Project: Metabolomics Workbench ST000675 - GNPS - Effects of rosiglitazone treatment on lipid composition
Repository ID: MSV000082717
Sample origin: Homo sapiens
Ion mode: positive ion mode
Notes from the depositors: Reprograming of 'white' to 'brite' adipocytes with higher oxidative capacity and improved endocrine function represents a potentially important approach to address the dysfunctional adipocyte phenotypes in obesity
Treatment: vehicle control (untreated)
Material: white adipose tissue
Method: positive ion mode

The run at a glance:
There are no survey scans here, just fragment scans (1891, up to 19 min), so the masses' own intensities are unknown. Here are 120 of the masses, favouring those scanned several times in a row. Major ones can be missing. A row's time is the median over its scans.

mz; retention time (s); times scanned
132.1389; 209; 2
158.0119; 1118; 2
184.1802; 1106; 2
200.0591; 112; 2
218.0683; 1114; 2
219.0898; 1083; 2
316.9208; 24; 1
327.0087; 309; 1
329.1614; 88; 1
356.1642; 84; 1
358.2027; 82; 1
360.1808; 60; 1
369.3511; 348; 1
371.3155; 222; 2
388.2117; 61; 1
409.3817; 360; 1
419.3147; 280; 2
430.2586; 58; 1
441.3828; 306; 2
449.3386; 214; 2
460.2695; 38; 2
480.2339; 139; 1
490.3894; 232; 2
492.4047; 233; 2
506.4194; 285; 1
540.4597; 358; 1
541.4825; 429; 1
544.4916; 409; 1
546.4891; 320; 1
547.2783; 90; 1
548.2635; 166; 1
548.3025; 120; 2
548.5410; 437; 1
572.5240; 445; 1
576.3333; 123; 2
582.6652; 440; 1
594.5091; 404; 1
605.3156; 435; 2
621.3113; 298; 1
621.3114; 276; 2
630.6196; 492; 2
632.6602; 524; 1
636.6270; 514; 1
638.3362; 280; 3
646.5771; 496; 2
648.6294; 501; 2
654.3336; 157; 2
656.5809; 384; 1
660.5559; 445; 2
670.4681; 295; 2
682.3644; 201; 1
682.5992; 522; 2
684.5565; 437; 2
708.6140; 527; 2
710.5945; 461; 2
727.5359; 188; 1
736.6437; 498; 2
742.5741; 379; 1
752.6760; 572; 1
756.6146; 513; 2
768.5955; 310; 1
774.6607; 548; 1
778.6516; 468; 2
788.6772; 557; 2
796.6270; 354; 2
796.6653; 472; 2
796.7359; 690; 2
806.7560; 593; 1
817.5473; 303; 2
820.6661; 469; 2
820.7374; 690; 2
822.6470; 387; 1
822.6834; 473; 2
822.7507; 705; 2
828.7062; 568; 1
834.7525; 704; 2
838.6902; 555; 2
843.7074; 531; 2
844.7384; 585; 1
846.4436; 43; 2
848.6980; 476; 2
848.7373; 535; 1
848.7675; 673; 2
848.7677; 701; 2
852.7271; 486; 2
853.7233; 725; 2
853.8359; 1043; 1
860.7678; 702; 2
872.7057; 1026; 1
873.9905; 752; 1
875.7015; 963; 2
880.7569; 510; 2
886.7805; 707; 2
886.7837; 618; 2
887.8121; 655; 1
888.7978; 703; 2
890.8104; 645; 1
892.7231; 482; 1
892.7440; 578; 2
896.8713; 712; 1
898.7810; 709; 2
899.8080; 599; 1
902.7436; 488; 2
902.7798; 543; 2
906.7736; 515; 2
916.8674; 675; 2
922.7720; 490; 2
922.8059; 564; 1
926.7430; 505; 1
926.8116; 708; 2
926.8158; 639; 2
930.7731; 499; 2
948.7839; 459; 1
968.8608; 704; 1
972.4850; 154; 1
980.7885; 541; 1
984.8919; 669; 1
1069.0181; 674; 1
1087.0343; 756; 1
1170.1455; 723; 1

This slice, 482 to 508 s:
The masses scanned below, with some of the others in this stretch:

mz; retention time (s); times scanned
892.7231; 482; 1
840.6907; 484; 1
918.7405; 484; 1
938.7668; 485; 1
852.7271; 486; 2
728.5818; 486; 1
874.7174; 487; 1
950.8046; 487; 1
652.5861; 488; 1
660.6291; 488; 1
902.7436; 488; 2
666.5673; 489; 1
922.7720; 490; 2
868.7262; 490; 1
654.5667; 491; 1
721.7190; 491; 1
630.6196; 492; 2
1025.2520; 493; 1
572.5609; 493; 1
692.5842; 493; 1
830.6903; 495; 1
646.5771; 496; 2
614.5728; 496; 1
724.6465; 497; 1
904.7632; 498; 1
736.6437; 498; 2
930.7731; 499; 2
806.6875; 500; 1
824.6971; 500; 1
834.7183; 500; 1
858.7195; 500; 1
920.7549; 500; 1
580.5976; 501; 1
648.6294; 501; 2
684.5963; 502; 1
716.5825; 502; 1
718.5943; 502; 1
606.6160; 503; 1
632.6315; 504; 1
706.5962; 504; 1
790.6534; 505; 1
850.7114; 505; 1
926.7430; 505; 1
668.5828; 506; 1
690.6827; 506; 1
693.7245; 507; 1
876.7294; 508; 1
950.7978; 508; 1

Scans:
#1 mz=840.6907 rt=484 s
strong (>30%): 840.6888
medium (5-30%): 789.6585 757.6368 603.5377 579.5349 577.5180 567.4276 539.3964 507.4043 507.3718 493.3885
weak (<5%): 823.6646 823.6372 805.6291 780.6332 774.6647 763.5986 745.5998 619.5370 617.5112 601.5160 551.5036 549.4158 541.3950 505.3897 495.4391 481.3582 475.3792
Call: Tentative composition C49H94NO9+. This ion alone may not settle the call. Confidence 0.66.
Assigned peaks:
- 840.6888 = precursor
- 823.6646 = C49H91O9+
- 780.6332 = C46H86NO8+
- 774.6647 = C48H88NO6+
- 757.6368 = C48H85O6+
- 745.5998 = C46H81O7+
- 603.5377 = C39H71O4+
- 579.5349 = C37H71O4+
- 577.5180 = C37H69O4+
- 567.4276 = C33H59O7+
- 551.5036 = C35H67O4+
- 539.3964 = C31H55O7+
- 507.4043 = C31H55O5+
- 495.4391 = C31H59O4+
- 493.3885 = C30H53O5+
- 481.3582 = C28H49O6+

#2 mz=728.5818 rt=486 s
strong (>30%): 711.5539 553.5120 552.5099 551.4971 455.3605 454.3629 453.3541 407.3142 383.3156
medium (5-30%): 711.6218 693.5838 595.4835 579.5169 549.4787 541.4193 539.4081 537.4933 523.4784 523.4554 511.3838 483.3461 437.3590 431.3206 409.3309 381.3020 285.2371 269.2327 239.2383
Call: Formula only (level 4): ion C45H78NO6+; adduct uncertain.
Assigned peaks:
- 711.5539 = C45H75O6+
- 595.4835 = C43H63O+
- 579.5169 = C40H67O2+
- 552.5099 = C38H66NO+
- 539.4081 = C35H55O4+
- 537.4933 = C34H65O4+
- 523.4784 = C33H63O4+
- 523.4554 = C36H59O2+
- 511.3838 = C33H51O4+
- 483.3461 = C31H47O4+
- 453.3541 = C27H49O5+
- 437.3590 = C27H49O4+
- 431.3206 = C27H43O4+
- 409.3309 = C25H45O4+
- 407.3142 = C25H43O4+
- 383.3156 = C23H43O4+
- 381.3020 = C23H41O4+
- 239.2383 = C16H31O+

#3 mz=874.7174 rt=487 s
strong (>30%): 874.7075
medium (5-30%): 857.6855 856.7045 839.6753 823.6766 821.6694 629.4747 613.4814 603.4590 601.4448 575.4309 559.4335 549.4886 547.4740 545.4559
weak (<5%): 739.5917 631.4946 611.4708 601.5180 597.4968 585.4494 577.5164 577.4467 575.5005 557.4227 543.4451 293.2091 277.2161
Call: The ion is C53H96NO8+. Confidence 0.92. Likely class: Glycerolipids.
Assigned peaks:
- 874.7075 = precursor
- 857.6855 = C53H93O8+
- 856.7045 = C53H94NO7+
- 839.6753 = C53H91O7+
- 821.6694 = C53H89O6+
- 631.4946 = C39H67O6+
- 629.4747 = C39H65O6+
- 613.4814 = C39H65O5+
- 603.4590 = C37H63O6+
- 601.5180 = C39H69O4+
- 601.4448 = C37H61O6+
- 585.4494 = C37H61O5+
- 577.5164 = C37H69O4+
- 577.4467 = C35H61O6+
- 575.5005 = C37H67O4+
- 575.4309 = C35H59O6+
- 559.4335 = C35H59O5+
- 557.4227 = C35H57O5+
- 549.4886 = C35H65O4+
- 547.4740 = C35H63O4+
- 545.4559 = C35H61O4+
- 543.4451 = C35H59O4+
- 293.2091 = C18H29O3+
- 277.2161 = C18H29O2+

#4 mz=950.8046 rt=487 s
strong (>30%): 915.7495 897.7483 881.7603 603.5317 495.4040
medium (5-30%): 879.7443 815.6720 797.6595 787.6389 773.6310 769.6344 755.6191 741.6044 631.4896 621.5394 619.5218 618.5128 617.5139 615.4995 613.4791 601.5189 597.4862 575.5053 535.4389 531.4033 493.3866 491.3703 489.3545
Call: Tentative composition C57H108NO9+. Confidence 0.61.
Assigned peaks:
- 897.7483 = C57H101O7+
- 879.7443 = C57H99O6+
- 797.6595 = C47H89O9+
- 619.5218 = C35H71O8+
- 618.5128 = C38H68NO5+
- 617.5139 = C39H69O5+
- 603.5317 = C39H71O4+
- 601.5189 = C39H69O4+
- 575.5053 = C37H67O4+
- 535.4389 = C33H59O5+

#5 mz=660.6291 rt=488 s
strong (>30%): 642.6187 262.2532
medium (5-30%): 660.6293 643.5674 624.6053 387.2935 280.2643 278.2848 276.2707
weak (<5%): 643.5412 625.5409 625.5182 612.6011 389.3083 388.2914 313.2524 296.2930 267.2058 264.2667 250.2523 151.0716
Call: C43H82NO3+; most likely C43H81NO3 as [M+H]+. No structure assigned. Confidence 0.94. Likely class: Sphingolipids.
Assigned peaks:
- 660.6293 = precursor
- 642.6187 = C43H80NO2+
- 624.6053 = C43H78NO+
- 280.2643 = C18H34NO+
- 278.2848 = C19H36N+
- 276.2707 = C19H34N+
- 262.2532 = C18H32N+

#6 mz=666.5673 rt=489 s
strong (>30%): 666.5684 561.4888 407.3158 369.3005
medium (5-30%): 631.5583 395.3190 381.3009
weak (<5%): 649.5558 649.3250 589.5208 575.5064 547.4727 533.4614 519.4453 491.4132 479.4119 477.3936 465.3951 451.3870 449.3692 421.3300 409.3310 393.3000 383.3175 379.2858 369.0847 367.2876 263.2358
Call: triacylglycerol; TG 37:2; C40H72O6; [M+NH4]+. Sum composition; the individual chains are not resolved.
Assigned peaks:
- 666.5684 = precursor
- 589.5208 = C38H69O4+
- 575.5064 = C37H67O4+
- 561.4888 = C36H65O4+
- 547.4727 = C35H63O4+
- 533.4614 = C34H61O4+
- 491.4132 = C31H55O4+
- 479.4119 = C30H55O4+
- 477.3936 = C30H53O4+
- 421.3300 = C26H45O4+
- 409.3310 = C25H45O4+
- 407.3158 = C25H43O4+
- 395.3190 = C24H43O4+
- 393.3000 = C24H41O4+
- 381.3009 = C23H41O4+
- 379.2858 = C23H39O4+
- 369.3005 = C22H41O4+
- 367.2876 = C22H39O4+
- 263.2358 = C18H31O+

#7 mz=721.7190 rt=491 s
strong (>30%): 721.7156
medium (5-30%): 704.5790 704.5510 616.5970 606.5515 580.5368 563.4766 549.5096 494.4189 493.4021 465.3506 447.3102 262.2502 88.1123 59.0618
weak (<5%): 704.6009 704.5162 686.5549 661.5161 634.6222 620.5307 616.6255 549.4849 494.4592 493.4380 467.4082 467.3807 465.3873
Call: Fragments with one fitting formula: 88.1123 C5H14N+, 59.0618 C2H7N2+.

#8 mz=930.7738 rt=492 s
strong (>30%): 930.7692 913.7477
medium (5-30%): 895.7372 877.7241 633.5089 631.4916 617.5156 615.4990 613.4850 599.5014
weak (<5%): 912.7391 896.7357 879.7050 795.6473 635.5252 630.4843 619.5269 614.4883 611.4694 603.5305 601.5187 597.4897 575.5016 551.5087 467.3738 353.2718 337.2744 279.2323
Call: Tentative composition C57H104NO8+.
Assigned peaks:
- 930.7692 = precursor
- 913.7477 = C57H101O8+
- 895.7372 = C57H99O7+
- 877.7241 = C57H97O6+
- 633.5089 = C39H69O6+
- 631.4916 = C39H67O6+
- 617.5156 = C39H69O5+
- 615.4990 = C39H67O5+
- 613.4850 = C39H65O5+
- 603.5305 = C39H71O4+
- 601.5187 = C39H69O4+
- 599.5014 = C39H67O4+
- 597.4897 = C39H65O4+
- 551.5087 = C35H67O4+
- 279.2323 = C18H31O2+

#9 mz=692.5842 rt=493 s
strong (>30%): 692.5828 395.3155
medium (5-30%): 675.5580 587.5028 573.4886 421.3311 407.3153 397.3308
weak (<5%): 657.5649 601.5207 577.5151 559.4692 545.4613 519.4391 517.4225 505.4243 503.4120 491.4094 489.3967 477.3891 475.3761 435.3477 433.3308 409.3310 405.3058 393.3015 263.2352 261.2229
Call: [M+NH4]+ of TG 39:3, C42H74O6 (rule-based lipid annotation).
Assigned peaks:
- 692.5828 = precursor
- 675.5580 = C42H75O6+
- 601.5207 = C39H69O4+
- 587.5028 = C38H67O4+
- 577.5151 = C37H69O4+
- 573.4886 = C37H65O4+
- 559.4692 = C36H63O4+
- 545.4613 = C35H61O4+
- 519.4391 = C33H59O4+
- 517.4225 = C33H57O4+
- 505.4243 = C32H57O4+
- 503.4120 = C32H55O4+
- 491.4094 = C31H55O4+
- 489.3967 = C31H53O4+
- 475.3761 = C30H51O4+
- 435.3477 = C27H47O4+
- 433.3308 = C27H45O4+
- 421.3311 = C26H45O4+
- 409.3310 = C25H45O4+
- 407.3153 = C25H43O4+
- 397.3308 = C24H45O4+
- 395.3155 = C24H43O4+
- 393.3015 = C24H41O4+
- 263.2352 = C18H31O+
- 261.2229 = C18H29O+

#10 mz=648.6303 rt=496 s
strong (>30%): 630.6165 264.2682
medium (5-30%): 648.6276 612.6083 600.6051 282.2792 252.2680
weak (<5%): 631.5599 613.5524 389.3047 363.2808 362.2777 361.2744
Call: The fragments point to ceramide: Cer 18:1;O2/24:1, C42H81NO3, [M+H]+. Double-bond positions are not determined.
Assigned peaks:
- 648.6276 = precursor
- 630.6165 = C42H80NO2+
- 612.6083 = C42H78NO+
- 600.6051 = C41H78NO+
- 282.2792 = C18H36NO+
- 264.2682 = C18H34N+
- 252.2680 = C17H34N+

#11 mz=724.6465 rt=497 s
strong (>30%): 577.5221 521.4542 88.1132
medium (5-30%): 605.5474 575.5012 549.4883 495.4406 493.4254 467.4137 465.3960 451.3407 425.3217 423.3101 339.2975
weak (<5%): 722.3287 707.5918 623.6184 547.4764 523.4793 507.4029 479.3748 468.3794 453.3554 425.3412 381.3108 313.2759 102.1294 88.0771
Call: Formula only (level 4): ion C44H86NO6+; adduct uncertain.
Assigned peaks:
- 605.5474 = C39H73O4+
- 577.5221 = C37H69O4+
- 549.4883 = C35H65O4+
- 521.4542 = C33H61O4+
- 495.4406 = C31H59O4+
- 493.4254 = C31H57O4+
- 467.4137 = C29H55O4+
- 465.3960 = C29H53O4+
- 88.1132 = C5H14N+

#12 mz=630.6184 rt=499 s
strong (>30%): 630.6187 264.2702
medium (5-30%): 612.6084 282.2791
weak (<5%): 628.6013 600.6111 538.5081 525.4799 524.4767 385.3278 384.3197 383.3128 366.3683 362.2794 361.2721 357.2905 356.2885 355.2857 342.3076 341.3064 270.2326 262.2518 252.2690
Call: The ion is C42H80NO2+. Confidence 1.00. Likely class: Sphingolipids.
Assigned peaks:
- 630.6187 = precursor
- 612.6084 = C42H78NO+
- 600.6111 = C41H78NO+
- 282.2791 = C18H36NO+
- 264.2702 = C18H34N+
- 252.2690 = C17H34N+

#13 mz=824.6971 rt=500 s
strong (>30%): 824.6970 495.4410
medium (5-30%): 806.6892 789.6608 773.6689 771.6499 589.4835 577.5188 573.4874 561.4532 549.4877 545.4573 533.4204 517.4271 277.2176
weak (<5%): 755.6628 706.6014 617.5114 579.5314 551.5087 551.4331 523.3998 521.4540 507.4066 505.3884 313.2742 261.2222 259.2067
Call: Tentative composition C49H94NO8+. This ion alone may not settle the call. Confidence 0.76.
Assigned peaks:
- 824.6970 = precursor
- 806.6892 = C49H92NO7+
- 789.6608 = C49H89O7+
- 771.6499 = C49H87O6+
- 577.5188 = C37H69O4+
- 549.4877 = C35H65O4+
- 521.4540 = C33H61O4+
- 507.4066 = C31H55O5+
- 495.4410 = C31H59O4+
- 313.2742 = C19H37O3+
- 277.2176 = C18H29O2+
- 261.2222 = C18H29O+

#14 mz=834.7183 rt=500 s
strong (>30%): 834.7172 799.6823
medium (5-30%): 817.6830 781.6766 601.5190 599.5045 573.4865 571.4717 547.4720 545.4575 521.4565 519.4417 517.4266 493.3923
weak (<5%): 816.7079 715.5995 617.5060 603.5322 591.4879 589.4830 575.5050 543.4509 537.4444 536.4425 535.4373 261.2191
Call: Tentative composition C51H96NO7+.
Assigned peaks:
- 834.7172 = precursor
- 799.6823 = C51H91O6+
- 781.6766 = C51H89O5+
- 601.5190 = C39H69O4+
- 573.4865 = C37H65O4+
- 547.4720 = C35H63O4+
- 545.4575 = C35H61O4+
- 521.4565 = C33H61O4+
- 519.4417 = C33H59O4+
- 517.4266 = C33H57O4+
- 493.3923 = C30H53O5+

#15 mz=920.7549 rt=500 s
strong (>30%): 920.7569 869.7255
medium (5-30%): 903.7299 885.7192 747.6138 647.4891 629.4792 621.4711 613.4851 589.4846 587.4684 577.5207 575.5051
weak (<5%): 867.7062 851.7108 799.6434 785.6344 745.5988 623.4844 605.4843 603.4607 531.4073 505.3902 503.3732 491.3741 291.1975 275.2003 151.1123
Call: Tentative composition C55H102NO9+. Confidence 0.78. Likely class: Glycerolipids.
Assigned peaks:
- 920.7569 = precursor
- 903.7299 = C55H99O9+
- 885.7192 = C55H97O8+
- 867.7062 = C55H95O7+
- 747.6138 = C46H83O7+
- 745.5988 = C46H81O7+
- 647.4891 = C39H67O7+
- 623.4844 = C37H67O7+
- 621.4711 = C37H65O7+
- 605.4843 = C37H65O6+
- 603.4607 = C37H63O6+
- 589.4846 = C37H65O5+
- 587.4684 = C37H63O5+
- 577.5207 = C37H69O4+
- 575.5051 = C37H67O4+
- 531.4073 = C33H55O5+
- 505.3902 = C31H53O5+
- 491.3741 = C30H51O5+
- 291.1975 = C18H27O3+
- 275.2003 = C18H27O2+
- 151.1123 = C10H15O+

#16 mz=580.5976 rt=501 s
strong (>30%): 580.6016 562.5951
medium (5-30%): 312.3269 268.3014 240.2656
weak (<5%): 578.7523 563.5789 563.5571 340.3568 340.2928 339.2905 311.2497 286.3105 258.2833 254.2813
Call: C38H78NO2+; most likely C38H77NO2 as [M+H]+. No structure assigned. Confidence 0.97.
Candidates for C38H77NO2 [M+H]+, with the chance of each:
- N-[(2S,3R)-3-hydroxyoctadecan-2-yl]icosanamide, CCCCCCCCCCCCCCCCCCCC(=O)NC(C)C(O)CCCCCCCCCCCCCCC 0.29
- N-(1-hydroxyoctadecan-2-yl)icosanamide, CCCCCCCCCCCCCCCCCCCC(=O)NC(CO)CCCCCCCCCCCCCCCC 0.10
- other 0.61
Assigned peaks:
- 580.6016 = precursor
- 562.5951 = C38H76NO+
- 340.3568 = C22H46NO+
- 312.3269 = C20H42NO+
- 286.3105 = C18H40NO+
- 268.3014 = C18H38N+

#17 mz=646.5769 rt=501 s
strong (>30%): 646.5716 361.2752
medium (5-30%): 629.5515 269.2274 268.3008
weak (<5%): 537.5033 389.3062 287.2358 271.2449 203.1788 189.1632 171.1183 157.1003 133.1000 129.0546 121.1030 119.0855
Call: Tentative composition C41H76NO4+.
Assigned peaks:
- 646.5716 = precursor
- 629.5515 = C41H73O4+
- 361.2752 = C23H37O3+
- 269.2274 = C20H29+
- 268.3008 = C18H38N+

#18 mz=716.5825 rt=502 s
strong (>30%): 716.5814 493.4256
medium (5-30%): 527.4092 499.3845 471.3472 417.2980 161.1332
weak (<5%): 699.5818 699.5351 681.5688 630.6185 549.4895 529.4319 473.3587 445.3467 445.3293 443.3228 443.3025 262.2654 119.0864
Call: Tentative composition C44H78NO6+.
Assigned peaks:
- 716.5814 = precursor
- 549.4895 = C35H65O4+
- 527.4092 = C34H55O4+
- 493.4256 = C31H57O4+
- 473.3587 = C30H49O4+
- 471.3472 = C30H47O4+
- 417.2980 = C26H41O4+
- 161.1332 = C12H17+

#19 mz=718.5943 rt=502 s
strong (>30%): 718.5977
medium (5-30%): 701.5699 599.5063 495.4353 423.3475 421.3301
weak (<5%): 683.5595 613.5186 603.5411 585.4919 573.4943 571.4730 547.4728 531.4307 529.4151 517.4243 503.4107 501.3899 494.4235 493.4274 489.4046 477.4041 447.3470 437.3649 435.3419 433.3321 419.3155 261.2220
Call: Lipid: TG 41:4 (C44H76O6, [M+NH4]+).
Assigned peaks:
- 718.5977 = precursor
- 701.5699 = C44H77O6+
- 683.5595 = C44H75O5+
- 613.5186 = C40H69O4+
- 603.5411 = C39H71O4+
- 599.5063 = C39H67O4+
- 585.4919 = C38H65O4+
- 573.4943 = C37H65O4+
- 571.4730 = C37H63O4+
- 547.4728 = C35H63O4+
- 517.4243 = C33H57O4+
- 503.4107 = C32H55O4+
- 501.3899 = C32H53O4+
- 494.4235 = C30H56NO4+
- 493.4274 = C31H57O4+
- 447.3470 = C28H47O4+
- 437.3649 = C27H49O4+
- 433.3321 = C27H45O4+
- 423.3475 = C26H47O4+
- 421.3301 = C26H45O4+
- 419.3155 = C26H43O4+
- 261.2220 = C18H29O+

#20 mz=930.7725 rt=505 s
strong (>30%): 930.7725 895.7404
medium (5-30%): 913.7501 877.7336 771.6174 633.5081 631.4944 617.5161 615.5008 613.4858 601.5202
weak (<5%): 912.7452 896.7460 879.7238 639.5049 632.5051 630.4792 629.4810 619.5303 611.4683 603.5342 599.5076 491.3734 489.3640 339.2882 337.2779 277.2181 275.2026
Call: Tentative composition C57H104NO8+.
Assigned peaks:
- 930.7725 = precursor
- 913.7501 = C57H101O8+
- 895.7404 = C57H99O7+
- 877.7336 = C57H97O6+
- 771.6174 = C48H83O7+
- 633.5081 = C39H69O6+
- 631.4944 = C39H67O6+
- 630.4792 = C38H64NO6+
- 629.4810 = C39H65O6+
- 619.5303 = C39H71O5+
- 617.5161 = C39H69O5+
- 615.5008 = C39H67O5+
- 613.4858 = C39H65O5+
- 603.5342 = C39H71O4+
- 601.5202 = C39H69O4+
- 599.5076 = C39H67O4+
- 339.2882 = C21H39O3+
- 277.2181 = C18H29O2+

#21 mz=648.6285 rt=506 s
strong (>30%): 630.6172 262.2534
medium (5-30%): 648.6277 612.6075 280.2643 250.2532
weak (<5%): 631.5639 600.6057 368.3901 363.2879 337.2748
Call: The ion is C42H82NO3+. Confidence 1.00. Likely class: Sphingolipids.
Assigned peaks:
- 648.6277 = precursor
- 630.6172 = C42H80NO2+
- 612.6075 = C42H78NO+
- 280.2643 = C18H34NO+
- 262.2534 = C18H32N+
- 250.2532 = C17H32N+

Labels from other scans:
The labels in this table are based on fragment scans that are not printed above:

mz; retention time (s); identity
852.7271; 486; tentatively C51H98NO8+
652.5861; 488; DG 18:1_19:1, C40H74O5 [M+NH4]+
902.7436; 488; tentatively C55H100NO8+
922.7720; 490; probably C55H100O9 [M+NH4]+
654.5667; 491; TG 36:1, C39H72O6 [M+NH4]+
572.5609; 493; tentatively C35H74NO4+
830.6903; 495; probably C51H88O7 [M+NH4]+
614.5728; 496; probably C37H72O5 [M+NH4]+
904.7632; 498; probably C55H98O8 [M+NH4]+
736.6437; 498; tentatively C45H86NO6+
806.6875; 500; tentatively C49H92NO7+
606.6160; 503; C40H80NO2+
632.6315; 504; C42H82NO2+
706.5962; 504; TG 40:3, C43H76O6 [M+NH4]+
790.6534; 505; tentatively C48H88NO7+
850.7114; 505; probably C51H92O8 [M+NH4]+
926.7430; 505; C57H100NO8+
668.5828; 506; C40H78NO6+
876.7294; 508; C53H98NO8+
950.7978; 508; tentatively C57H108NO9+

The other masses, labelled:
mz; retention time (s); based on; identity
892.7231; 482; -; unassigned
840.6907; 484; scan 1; tentatively C49H94NO9+
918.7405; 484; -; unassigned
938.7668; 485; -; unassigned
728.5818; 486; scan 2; C45H78NO6+
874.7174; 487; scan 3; C53H96NO8+
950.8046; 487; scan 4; tentatively C57H108NO9+
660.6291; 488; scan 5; probably C43H81NO3 [M+H]+
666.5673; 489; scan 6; TG 37:2, C40H72O6 [M+NH4]+
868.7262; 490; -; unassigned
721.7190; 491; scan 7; unassigned
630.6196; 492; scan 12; C42H80NO2+
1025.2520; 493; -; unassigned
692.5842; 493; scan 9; TG 39:3, C42H74O6 [M+NH4]+
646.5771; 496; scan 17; tentatively C41H76NO4+
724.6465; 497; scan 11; C44H86NO6+
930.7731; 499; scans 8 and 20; tentatively C57H104NO8+
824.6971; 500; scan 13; tentatively C49H94NO8+
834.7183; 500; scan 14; tentatively C51H96NO7+
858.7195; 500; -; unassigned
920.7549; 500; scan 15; tentatively C55H102NO9+
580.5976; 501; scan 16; probably C38H77NO2 [M+H]+
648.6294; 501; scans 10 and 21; Cer 18:1;O2/24:1, C42H81NO3 [M+H]+
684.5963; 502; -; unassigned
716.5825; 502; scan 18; tentatively C44H78NO6+
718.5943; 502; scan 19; TG 41:4, C44H76O6 [M+NH4]+
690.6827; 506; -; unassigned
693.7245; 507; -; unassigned